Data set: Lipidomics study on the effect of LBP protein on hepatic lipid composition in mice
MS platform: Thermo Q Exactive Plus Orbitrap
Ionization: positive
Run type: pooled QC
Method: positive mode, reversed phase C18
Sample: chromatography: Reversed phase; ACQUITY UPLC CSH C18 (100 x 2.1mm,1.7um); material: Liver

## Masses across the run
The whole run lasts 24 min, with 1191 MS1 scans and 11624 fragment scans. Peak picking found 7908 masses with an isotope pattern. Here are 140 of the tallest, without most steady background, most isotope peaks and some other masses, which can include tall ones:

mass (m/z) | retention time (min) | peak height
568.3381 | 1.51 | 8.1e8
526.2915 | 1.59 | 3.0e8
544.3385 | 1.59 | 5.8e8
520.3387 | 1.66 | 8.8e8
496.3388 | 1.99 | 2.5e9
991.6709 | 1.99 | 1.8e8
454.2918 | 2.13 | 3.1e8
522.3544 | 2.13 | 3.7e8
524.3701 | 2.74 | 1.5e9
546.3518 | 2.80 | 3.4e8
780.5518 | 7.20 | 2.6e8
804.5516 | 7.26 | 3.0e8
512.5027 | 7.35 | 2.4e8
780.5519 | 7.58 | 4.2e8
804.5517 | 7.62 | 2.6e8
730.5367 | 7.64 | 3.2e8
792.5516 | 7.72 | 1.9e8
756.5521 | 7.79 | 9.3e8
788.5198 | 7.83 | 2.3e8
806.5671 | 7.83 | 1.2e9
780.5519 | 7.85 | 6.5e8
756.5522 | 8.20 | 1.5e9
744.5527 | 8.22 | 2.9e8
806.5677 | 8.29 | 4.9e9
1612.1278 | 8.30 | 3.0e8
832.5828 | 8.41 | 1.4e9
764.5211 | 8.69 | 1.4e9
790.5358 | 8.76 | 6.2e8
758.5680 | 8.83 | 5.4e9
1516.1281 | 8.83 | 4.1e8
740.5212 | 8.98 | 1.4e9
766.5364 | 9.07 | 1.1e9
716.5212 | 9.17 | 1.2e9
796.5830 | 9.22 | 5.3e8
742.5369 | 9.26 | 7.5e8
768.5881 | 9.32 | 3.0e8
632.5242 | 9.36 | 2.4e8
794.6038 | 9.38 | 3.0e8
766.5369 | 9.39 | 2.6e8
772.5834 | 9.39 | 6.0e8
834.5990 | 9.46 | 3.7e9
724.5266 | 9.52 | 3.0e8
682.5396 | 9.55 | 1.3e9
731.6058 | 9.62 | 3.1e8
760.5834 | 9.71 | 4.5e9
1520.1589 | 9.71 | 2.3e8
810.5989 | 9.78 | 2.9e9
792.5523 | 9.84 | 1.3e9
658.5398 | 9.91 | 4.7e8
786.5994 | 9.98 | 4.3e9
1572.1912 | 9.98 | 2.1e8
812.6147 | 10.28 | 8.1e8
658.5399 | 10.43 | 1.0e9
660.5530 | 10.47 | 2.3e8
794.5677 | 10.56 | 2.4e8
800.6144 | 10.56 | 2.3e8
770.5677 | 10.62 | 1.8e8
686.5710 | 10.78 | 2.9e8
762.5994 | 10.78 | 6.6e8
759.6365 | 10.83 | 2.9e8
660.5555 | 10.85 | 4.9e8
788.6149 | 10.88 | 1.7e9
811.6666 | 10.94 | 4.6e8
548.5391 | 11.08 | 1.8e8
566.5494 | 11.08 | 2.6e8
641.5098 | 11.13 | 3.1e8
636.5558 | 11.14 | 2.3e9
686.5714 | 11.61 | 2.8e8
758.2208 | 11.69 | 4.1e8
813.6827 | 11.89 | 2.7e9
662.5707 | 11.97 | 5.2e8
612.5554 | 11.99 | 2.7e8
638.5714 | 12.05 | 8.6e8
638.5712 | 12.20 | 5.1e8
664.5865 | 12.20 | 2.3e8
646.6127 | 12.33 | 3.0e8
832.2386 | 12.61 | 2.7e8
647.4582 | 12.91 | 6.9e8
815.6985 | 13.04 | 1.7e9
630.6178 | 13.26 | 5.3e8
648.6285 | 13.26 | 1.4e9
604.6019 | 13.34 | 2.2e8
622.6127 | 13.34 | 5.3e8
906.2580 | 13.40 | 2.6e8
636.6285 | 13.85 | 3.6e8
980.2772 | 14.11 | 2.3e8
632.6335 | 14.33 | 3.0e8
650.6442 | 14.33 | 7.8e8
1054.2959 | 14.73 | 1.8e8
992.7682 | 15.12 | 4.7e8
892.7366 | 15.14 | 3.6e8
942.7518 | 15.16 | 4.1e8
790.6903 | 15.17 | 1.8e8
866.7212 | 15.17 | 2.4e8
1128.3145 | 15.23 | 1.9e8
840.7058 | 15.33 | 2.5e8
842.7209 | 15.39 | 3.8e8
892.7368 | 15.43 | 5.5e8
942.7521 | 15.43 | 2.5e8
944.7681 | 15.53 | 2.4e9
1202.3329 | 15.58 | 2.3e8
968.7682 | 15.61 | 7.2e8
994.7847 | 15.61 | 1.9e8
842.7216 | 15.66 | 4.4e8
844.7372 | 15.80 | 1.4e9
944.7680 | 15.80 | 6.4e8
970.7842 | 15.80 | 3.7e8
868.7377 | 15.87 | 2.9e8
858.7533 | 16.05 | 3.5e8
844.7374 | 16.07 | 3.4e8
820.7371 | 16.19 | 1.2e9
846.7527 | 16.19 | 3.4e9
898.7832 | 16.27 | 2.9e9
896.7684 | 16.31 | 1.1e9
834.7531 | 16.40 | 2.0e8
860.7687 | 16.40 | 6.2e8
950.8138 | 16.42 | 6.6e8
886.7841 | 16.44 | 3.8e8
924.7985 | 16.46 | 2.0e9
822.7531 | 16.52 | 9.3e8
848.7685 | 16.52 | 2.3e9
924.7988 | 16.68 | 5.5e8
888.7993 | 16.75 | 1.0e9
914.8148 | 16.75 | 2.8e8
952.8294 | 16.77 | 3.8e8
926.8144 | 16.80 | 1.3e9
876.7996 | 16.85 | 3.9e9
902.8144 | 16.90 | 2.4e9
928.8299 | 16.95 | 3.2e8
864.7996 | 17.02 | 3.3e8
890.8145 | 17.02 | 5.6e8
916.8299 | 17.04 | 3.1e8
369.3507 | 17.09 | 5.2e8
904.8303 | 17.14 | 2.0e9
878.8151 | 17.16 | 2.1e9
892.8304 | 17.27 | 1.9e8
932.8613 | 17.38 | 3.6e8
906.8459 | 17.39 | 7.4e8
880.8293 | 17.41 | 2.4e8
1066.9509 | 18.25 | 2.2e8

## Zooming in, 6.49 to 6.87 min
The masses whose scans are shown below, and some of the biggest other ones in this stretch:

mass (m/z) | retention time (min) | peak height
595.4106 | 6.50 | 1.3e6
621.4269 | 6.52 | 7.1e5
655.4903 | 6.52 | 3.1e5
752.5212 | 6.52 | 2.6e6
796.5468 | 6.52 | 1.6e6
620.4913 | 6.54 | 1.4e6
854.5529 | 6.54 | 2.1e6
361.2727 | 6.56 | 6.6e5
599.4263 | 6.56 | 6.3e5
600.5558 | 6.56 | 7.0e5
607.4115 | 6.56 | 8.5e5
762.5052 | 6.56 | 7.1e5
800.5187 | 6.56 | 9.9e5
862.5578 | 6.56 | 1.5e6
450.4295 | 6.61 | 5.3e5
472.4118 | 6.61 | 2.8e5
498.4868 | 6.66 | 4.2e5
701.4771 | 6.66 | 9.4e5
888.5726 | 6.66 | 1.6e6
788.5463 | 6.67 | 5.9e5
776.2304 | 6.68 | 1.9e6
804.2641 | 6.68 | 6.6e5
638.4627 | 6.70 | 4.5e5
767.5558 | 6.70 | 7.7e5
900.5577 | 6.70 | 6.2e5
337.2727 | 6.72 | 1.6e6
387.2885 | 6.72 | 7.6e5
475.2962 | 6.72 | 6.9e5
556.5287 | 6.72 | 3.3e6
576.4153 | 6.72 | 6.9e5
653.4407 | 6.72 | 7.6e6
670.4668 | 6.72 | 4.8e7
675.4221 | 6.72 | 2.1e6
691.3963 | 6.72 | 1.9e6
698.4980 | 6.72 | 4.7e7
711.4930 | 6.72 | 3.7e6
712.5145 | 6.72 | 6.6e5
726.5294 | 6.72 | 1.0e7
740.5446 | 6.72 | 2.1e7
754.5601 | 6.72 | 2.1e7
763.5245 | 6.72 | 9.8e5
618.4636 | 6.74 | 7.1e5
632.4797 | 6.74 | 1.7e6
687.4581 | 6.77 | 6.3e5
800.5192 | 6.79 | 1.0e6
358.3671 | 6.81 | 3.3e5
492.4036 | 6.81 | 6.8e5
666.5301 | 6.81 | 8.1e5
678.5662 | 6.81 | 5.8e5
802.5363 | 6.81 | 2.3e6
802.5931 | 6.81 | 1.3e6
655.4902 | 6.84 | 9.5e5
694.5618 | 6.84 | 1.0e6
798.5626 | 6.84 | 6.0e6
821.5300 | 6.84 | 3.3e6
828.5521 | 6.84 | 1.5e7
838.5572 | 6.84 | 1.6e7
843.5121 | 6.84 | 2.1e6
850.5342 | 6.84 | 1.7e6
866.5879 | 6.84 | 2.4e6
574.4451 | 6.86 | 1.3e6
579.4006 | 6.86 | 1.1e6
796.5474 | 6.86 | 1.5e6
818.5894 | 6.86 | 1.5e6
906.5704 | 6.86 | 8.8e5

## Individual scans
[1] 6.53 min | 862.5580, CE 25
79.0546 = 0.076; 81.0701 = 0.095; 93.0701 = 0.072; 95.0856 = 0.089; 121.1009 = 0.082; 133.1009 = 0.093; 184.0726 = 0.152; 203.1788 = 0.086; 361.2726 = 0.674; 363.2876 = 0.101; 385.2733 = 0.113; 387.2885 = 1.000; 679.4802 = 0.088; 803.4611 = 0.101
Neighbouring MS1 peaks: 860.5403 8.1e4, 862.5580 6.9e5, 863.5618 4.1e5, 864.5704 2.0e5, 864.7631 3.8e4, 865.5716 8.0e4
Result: Ion formula C48H81NO10P+; adduct and structure open.

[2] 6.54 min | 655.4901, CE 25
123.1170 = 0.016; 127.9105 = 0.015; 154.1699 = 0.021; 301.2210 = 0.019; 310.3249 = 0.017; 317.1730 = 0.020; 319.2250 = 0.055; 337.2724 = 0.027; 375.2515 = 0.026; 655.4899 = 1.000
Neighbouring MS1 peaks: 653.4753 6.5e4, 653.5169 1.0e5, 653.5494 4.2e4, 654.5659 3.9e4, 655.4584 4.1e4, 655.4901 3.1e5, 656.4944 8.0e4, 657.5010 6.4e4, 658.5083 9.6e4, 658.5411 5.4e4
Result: Likely formula C39H68O6 ([M+Na]+, ion C39H68NaO6+). A better scan would help confirm this.
Peaks:
- 655.4899: precursor
- 375.2515: C21H36NaO4+
- 337.2724: C19H38NaO3+
- 319.2250: C18H32NaO3+
- 317.1730: C17H26NaO4+
- 123.1170: C9H15+

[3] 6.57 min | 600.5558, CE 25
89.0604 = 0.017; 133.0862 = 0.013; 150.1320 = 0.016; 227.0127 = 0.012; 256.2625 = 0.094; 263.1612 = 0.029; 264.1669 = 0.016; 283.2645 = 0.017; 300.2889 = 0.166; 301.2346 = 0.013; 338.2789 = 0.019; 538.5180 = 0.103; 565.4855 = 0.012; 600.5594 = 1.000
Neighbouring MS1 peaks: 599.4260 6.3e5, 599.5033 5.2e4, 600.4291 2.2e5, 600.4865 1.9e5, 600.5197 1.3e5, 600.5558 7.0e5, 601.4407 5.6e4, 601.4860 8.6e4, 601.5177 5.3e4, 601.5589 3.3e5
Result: Fragments with one fitting formula: 133.0862 C6H13O3+, 89.0604 C4H9O2+. Formula: undetermined. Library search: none.

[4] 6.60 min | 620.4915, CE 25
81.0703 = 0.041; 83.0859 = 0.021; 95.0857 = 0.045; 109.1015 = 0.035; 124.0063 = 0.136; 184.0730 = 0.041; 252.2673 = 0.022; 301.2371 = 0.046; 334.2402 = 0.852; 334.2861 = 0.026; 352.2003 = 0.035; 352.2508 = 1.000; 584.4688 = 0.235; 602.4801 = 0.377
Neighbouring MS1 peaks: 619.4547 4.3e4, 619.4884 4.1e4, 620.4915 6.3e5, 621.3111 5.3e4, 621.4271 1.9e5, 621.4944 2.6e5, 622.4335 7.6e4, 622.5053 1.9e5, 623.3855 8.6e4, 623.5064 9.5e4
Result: Ion formula C34H70NO6S+; adduct and structure open.

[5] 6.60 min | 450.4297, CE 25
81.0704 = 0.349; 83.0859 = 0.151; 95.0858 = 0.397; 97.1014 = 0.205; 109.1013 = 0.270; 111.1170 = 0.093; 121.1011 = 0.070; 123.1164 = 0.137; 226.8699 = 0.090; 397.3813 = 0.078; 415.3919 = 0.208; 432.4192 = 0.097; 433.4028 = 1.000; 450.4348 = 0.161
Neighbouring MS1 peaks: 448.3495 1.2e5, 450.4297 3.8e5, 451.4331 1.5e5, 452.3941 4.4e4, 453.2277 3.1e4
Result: Ion formula C29H56NO2+; adduct and structure open.
Peaks:
- 450.4348: precursor
- 432.4192: C29H54NO+ (loss of H2O)
- 123.1164: C9H15+
- 121.1011: C9H13+
- 111.1170: C8H15+
- 109.1013: C8H13+
- 97.1014: C7H13+
- 95.0858: C7H11+
- 83.0859: C6H11+
- 81.0704: C6H9+

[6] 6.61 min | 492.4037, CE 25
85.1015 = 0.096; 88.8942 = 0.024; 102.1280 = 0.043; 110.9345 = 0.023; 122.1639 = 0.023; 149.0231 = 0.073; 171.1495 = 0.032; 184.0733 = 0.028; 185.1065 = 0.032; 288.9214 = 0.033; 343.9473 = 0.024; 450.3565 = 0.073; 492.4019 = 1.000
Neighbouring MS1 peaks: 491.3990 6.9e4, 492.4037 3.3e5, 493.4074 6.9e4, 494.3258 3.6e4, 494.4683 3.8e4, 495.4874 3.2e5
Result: Fragments with one fitting formula: 171.1495 C9H19N2O+, 102.1280 C6H16N+, 85.1015 C6H13+. Formula: undetermined. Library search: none.

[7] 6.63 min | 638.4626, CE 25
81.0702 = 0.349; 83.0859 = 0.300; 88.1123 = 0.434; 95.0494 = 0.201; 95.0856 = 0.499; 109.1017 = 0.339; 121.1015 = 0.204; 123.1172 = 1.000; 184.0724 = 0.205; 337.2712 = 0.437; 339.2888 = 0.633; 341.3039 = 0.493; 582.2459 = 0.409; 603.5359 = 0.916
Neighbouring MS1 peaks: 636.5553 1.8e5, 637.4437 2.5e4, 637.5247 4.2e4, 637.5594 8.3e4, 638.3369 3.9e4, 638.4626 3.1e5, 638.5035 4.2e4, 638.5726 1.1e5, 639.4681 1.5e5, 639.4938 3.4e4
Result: Ion formula probably C36H64NO8+. A better scan would help confirm this.
Peaks:
- 339.2888: C21H39O3+
- 123.1172: C9H15+
- 121.1015: C9H13+
- 109.1017: C8H13+
- 95.0856: C7H11+
- 95.0494: C6H7O+
- 83.0859: C6H11+
- 81.0702: C6H9+

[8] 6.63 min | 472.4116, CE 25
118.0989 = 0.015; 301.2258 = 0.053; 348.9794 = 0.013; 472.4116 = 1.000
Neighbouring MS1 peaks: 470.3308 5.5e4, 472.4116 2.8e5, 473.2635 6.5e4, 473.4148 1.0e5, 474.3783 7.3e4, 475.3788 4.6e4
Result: Ion formula C29H55NNaO2+; adduct and structure open. This ion alone may not settle the call.

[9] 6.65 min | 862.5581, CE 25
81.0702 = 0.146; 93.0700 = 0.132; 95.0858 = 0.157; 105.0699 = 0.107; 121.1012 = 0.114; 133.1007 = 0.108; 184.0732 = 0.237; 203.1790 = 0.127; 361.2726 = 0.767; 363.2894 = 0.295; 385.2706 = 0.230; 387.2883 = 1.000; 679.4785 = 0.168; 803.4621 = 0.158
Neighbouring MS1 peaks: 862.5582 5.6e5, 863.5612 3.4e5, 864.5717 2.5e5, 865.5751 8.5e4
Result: Ion formula C48H81NO10P+; adduct and structure open.

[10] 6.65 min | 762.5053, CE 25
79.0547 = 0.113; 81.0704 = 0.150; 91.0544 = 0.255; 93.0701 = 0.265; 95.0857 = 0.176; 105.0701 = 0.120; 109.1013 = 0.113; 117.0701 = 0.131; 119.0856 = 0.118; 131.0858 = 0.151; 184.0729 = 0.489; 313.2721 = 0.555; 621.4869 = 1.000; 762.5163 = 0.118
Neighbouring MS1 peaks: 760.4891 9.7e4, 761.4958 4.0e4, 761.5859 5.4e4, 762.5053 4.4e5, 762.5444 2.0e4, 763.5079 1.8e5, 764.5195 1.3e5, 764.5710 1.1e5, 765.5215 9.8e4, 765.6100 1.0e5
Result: Ion formula C43H73NO8P+; adduct and structure open. Class: Glycerophospholipids.
Peaks:
- 762.5163: precursor
- 184.0729: C5H15NO4P+
- 131.0858: C10H11+
- 119.0856: C9H11+
- 117.0701: C9H9+
- 109.1013: C8H13+
- 105.0701: C8H9+
- 95.0857: C7H11+
- 93.0701: C7H9+
- 91.0544: C7H7+
- 81.0704: C6H9+
- 79.0547: C6H7+

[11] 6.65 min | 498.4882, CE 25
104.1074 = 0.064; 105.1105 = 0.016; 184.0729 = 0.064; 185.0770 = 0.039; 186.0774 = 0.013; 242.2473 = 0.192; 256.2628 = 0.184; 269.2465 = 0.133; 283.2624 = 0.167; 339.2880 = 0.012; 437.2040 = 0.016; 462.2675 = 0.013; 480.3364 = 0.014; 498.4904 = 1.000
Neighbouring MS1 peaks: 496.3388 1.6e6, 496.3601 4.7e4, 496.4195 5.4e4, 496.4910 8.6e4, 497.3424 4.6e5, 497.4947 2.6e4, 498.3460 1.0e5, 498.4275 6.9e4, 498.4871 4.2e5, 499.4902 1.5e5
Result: Fragments with one fitting formula: 104.1074 C5H14NO+. Formula: undetermined. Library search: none.

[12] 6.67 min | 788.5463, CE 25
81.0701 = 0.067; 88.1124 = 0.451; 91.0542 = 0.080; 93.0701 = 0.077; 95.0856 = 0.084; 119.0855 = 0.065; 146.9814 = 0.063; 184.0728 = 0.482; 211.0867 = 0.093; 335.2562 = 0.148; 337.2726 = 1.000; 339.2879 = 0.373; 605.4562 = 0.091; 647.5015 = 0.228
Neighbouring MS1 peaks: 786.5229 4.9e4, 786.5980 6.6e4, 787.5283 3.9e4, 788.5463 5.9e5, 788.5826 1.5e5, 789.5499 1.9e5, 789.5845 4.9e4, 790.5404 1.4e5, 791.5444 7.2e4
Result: Ion formula C42H79NO10P+; adduct and structure open. A better scan would help confirm this.

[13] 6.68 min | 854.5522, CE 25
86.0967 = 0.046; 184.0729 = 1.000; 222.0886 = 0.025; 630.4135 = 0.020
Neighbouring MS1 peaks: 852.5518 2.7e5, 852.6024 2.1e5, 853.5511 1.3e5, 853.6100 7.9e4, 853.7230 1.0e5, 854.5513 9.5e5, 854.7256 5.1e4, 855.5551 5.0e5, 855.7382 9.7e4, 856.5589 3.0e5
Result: Ion formula probably C46H81NO11P+.
Peaks:
- 184.0729: C5H15NO4P+
- 86.0967: C5H12N+

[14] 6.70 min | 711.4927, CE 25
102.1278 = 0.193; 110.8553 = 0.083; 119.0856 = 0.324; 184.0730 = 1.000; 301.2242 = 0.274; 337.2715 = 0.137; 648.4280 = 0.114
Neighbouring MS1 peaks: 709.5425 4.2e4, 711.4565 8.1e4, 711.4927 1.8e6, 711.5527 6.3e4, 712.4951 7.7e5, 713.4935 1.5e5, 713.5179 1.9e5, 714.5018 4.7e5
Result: Fragments with one fitting formula: 119.0856 C9H11+, 102.1278 C6H16N+. Tentative formulas, best first: C42H67N2O7+, score 0.22. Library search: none.

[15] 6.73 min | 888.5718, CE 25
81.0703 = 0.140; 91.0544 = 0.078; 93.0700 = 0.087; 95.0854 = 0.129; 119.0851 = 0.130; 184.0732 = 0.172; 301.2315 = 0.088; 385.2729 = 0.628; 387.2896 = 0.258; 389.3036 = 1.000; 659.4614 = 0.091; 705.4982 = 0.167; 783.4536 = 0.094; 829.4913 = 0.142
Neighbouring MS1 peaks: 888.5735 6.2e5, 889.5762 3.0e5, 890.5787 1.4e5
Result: Ion formula C50H83NO10P+; adduct and structure open. Class: Glycerophospholipids.
Peaks:
- 387.2896: C25H39O3+
- 184.0732: C5H15NO4P+
- 119.0851: C9H11+
- 95.0854: C7H11+
- 93.0700: C7H9+
- 91.0544: C7H7+
- 81.0703: C6H9+

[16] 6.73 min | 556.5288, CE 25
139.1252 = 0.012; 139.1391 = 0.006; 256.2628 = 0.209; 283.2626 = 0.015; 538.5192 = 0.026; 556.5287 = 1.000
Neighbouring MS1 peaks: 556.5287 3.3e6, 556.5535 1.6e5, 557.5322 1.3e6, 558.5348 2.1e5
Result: Ion formula C34H70NO4+; adduct and structure open.

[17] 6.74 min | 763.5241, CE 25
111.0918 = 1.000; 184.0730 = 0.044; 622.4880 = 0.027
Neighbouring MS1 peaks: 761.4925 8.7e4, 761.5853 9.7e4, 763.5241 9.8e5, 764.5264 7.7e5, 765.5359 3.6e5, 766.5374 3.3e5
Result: Ion formula probably C42H77NaO8P+. This ion alone may not settle the call. Much of the strong signal is not assigned to this ion.

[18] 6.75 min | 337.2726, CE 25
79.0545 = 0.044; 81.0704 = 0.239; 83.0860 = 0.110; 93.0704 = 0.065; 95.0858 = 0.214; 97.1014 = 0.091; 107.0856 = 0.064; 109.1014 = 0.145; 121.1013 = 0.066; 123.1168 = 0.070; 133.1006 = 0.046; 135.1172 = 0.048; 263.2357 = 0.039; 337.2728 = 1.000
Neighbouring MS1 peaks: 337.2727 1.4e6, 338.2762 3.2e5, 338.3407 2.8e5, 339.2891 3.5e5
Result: Likely formula C21H38O4 ([M+H-H2O]+, ion C21H37O3+).
Peaks:
- 337.2728: precursor
- 135.1172: C10H15+
- 133.1006: C10H13+
- 123.1168: C9H15+
- 121.1013: C9H13+
- 109.1014: C8H13+
- 107.0856: C8H11+
- 97.1014: C7H13+
- 95.0858: C7H11+
- 93.0704: C7H9+
- 83.0860: C6H11+
- 81.0704: C6H9+
- 79.0545: C6H7+

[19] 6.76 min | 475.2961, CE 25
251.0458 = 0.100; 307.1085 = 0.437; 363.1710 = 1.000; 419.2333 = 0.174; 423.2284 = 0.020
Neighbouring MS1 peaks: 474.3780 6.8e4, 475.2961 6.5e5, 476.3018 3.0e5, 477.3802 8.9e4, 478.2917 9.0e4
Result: Ion formula probably C28H44O4P+. The call may need more than this one scan.

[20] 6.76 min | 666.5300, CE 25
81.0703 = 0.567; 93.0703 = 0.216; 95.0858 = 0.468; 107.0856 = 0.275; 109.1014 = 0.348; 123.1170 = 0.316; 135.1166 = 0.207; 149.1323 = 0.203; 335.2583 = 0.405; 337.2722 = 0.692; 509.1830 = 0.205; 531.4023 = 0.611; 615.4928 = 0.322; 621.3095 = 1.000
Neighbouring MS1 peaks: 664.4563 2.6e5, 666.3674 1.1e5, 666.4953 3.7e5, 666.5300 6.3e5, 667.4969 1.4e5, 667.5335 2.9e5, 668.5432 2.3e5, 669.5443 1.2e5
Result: Fragments with one fitting formula: 149.1323 C11H17+, 135.1166 C10H15+, 123.1170 C9H15+, 109.1014 C8H13+, 107.0856 C8H11+, 95.0858 C7H11+, 93.0703 C7H9+, 81.0703 C6H9+. Formula: undetermined. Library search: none.

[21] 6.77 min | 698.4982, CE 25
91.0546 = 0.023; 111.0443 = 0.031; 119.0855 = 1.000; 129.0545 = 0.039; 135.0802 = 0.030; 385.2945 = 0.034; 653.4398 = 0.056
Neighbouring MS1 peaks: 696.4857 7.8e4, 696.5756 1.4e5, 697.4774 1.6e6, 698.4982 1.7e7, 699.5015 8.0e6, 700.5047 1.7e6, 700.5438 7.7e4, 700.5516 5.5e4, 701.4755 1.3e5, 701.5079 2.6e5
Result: Tentative formulas, best first: C42H68NO7+, score 0.88. Top candidate: [M+H]+ of C42H67NO7. Assuming C42H68NO7+: fragments: 653.4398 C40H61O7+, 119.0855 C9H11+. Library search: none.

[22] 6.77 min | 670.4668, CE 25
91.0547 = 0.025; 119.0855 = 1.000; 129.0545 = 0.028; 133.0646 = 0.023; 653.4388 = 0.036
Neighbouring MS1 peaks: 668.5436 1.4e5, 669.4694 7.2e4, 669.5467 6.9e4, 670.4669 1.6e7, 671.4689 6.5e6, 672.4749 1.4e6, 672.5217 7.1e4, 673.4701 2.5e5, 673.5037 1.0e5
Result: Ion formula probably C40H64NO7+.
Peaks:
- 119.0855: C9H11+

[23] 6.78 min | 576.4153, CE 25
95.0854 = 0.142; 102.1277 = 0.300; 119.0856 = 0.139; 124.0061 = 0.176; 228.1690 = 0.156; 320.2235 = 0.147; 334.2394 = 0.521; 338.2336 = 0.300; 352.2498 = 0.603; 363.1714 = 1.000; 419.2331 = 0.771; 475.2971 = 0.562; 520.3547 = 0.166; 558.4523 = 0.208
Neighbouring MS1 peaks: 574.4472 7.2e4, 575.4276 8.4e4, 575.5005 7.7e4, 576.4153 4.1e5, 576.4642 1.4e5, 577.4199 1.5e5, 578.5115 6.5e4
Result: Neutral losses: C4H8 to 520.3547. Fragments with one fitting formula: 119.0856 C9H11+, 102.1277 C6H16N+, 95.0854 C7H11+. Formula: undetermined. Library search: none.

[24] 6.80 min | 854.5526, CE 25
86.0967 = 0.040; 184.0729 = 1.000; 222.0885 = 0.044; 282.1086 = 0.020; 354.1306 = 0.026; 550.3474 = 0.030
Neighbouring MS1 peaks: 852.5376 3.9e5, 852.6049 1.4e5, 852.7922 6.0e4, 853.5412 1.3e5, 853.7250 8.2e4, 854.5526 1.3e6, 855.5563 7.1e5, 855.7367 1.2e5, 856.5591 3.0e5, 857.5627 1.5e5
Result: Ion formula probably C46H81NO11P+.
Peaks:
- 222.0885: C8H17NO4P+
- 184.0729: C5H15NO4P+
- 86.0967: C5H12N+

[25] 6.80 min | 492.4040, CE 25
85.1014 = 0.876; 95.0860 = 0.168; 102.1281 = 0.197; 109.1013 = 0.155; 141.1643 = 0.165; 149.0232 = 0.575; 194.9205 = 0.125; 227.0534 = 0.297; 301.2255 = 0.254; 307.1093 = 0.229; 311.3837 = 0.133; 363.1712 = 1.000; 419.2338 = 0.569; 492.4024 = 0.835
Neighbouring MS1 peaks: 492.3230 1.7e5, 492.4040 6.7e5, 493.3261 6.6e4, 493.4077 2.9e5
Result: Fragments with one fitting formula: 141.1643 C10H21+, 109.1013 C8H13+, 102.1281 C6H16N+, 95.0860 C7H11+, 85.1014 C6H13+. Formula: undetermined. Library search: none.

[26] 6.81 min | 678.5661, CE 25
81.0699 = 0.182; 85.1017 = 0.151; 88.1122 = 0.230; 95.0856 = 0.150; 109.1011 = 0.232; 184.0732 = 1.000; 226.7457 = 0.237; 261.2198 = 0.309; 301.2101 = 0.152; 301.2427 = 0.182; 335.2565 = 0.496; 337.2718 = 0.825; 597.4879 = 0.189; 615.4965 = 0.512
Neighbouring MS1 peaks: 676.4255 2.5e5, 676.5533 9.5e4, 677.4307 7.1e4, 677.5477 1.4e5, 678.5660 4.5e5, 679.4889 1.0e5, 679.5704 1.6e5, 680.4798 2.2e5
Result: Fragments with one fitting formula: 109.1011 C8H13+, 95.0856 C7H11+, 88.1122 C5H14N+, 85.1017 C6H13+, 81.0699 C6H9+. Formula: undetermined. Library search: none.

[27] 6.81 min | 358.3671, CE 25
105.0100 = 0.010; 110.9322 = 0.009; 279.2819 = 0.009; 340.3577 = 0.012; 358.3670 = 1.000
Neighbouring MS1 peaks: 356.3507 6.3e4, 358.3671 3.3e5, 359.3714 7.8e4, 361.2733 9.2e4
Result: Ion formula C22H48NO2+; adduct and structure open.

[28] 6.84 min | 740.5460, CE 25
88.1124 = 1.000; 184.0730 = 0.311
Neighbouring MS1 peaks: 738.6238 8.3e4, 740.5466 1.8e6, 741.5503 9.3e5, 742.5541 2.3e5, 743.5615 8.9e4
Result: Fragments with one fitting formula: 88.1124 C5H14N+. Tentative formulas, best first: C45H74NO7+, score 0.39. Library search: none.

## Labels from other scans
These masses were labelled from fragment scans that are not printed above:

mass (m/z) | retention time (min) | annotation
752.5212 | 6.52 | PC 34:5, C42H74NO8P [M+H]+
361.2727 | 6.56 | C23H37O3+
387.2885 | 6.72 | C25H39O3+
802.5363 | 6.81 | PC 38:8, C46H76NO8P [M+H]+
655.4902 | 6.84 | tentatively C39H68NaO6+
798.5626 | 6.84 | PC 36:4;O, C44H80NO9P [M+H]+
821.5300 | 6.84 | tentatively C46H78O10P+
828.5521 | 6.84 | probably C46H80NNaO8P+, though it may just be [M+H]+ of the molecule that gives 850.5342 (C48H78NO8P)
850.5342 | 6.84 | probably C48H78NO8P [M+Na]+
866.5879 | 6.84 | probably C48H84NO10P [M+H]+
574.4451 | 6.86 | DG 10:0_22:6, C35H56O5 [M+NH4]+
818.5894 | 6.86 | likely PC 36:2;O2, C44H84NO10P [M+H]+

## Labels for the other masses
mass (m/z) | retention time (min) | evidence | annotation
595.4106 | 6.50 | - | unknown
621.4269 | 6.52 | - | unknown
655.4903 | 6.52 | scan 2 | probably C39H68O6 [M+Na]+
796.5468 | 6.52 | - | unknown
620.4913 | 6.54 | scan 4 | probably C34H70NO6S+
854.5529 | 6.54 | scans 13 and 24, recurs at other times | tentatively C46H81NO11P+ (perhaps background, or a peak's tail)
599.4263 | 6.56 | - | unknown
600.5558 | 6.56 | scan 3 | unknown
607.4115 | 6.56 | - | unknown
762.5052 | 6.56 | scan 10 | C43H73NO8P+
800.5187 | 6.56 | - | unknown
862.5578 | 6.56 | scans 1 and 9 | probably C48H81NO10P+
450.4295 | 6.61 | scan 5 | C29H56NO2+
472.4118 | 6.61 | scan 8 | probably C29H55NNaO2+
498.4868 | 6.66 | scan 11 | unknown
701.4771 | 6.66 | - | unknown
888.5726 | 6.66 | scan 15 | C50H83NO10P+
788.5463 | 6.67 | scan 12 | probably C42H79NO10P+
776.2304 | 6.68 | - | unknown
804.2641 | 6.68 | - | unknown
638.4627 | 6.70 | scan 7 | tentatively C36H64NO8+
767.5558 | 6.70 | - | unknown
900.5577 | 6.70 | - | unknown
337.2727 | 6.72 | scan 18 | probably C21H38O4 [M+H-H2O]+
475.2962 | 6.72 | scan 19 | tentatively C28H44O4P+
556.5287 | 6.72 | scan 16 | probably C34H70NO4+
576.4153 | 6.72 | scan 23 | unknown
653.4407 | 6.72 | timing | probably [M+H]+ of the molecule that gives 670.4668 (tentatively C40H60O7)
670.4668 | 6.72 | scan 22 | tentatively C40H64NO7+, which with 653.4407, 675.4221 and 691.3963 fits [M+NH4]+ of C40H60O7
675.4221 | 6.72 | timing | probably [M+Na]+ of the molecule that gives 670.4668 (tentatively C40H60O7)
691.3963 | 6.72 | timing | probably [M+K]+ of the molecule that gives 670.4668 (tentatively C40H60O7)
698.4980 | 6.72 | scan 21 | unknown
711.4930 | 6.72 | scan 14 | unknown
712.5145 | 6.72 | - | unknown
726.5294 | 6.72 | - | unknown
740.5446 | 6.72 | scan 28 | unknown
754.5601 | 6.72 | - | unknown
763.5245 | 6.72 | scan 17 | tentatively C42H77NaO8P+ (the spectrum may be mixed)
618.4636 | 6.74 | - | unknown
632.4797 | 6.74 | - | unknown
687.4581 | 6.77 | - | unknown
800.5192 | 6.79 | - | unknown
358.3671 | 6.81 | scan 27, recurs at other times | probably C22H48NO2+ (perhaps background, or a peak's tail)
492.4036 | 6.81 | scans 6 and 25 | unknown
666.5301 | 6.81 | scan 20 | unknown
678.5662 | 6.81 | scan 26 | unknown
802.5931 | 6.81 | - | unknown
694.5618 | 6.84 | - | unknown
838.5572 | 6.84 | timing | probably [M+NH4]+ of the molecule that gives 821.5300 (tentatively C46H77O10P)
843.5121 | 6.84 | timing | probably [M+Na]+ of the molecule that gives 821.5300 (tentatively C46H77O10P)
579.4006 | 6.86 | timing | probably [M+Na]+ of the molecule that gives 574.4451 (DG 10:0_22:6)
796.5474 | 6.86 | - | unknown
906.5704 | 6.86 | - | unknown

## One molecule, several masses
- At 6.72 min, 4 masses probably come from one molecule, C40H60O7: 670.4668 [M+NH4]+, 653.4407 [M+H]+, 675.4221 [M+Na]+ and 691.3963 [M+K]+.
- At 6.84 min, 3 masses probably come from one molecule, C46H77O10P: 821.5300 [M+H]+, 843.5121 [M+Na]+ and 838.5572 [M+NH4]+.
- At 6.86 min, 2 masses probably come from one molecule, DG 10:0_22:6 (C35H56O5): 574.4451 [M+NH4]+ and 579.4006 [M+Na]+.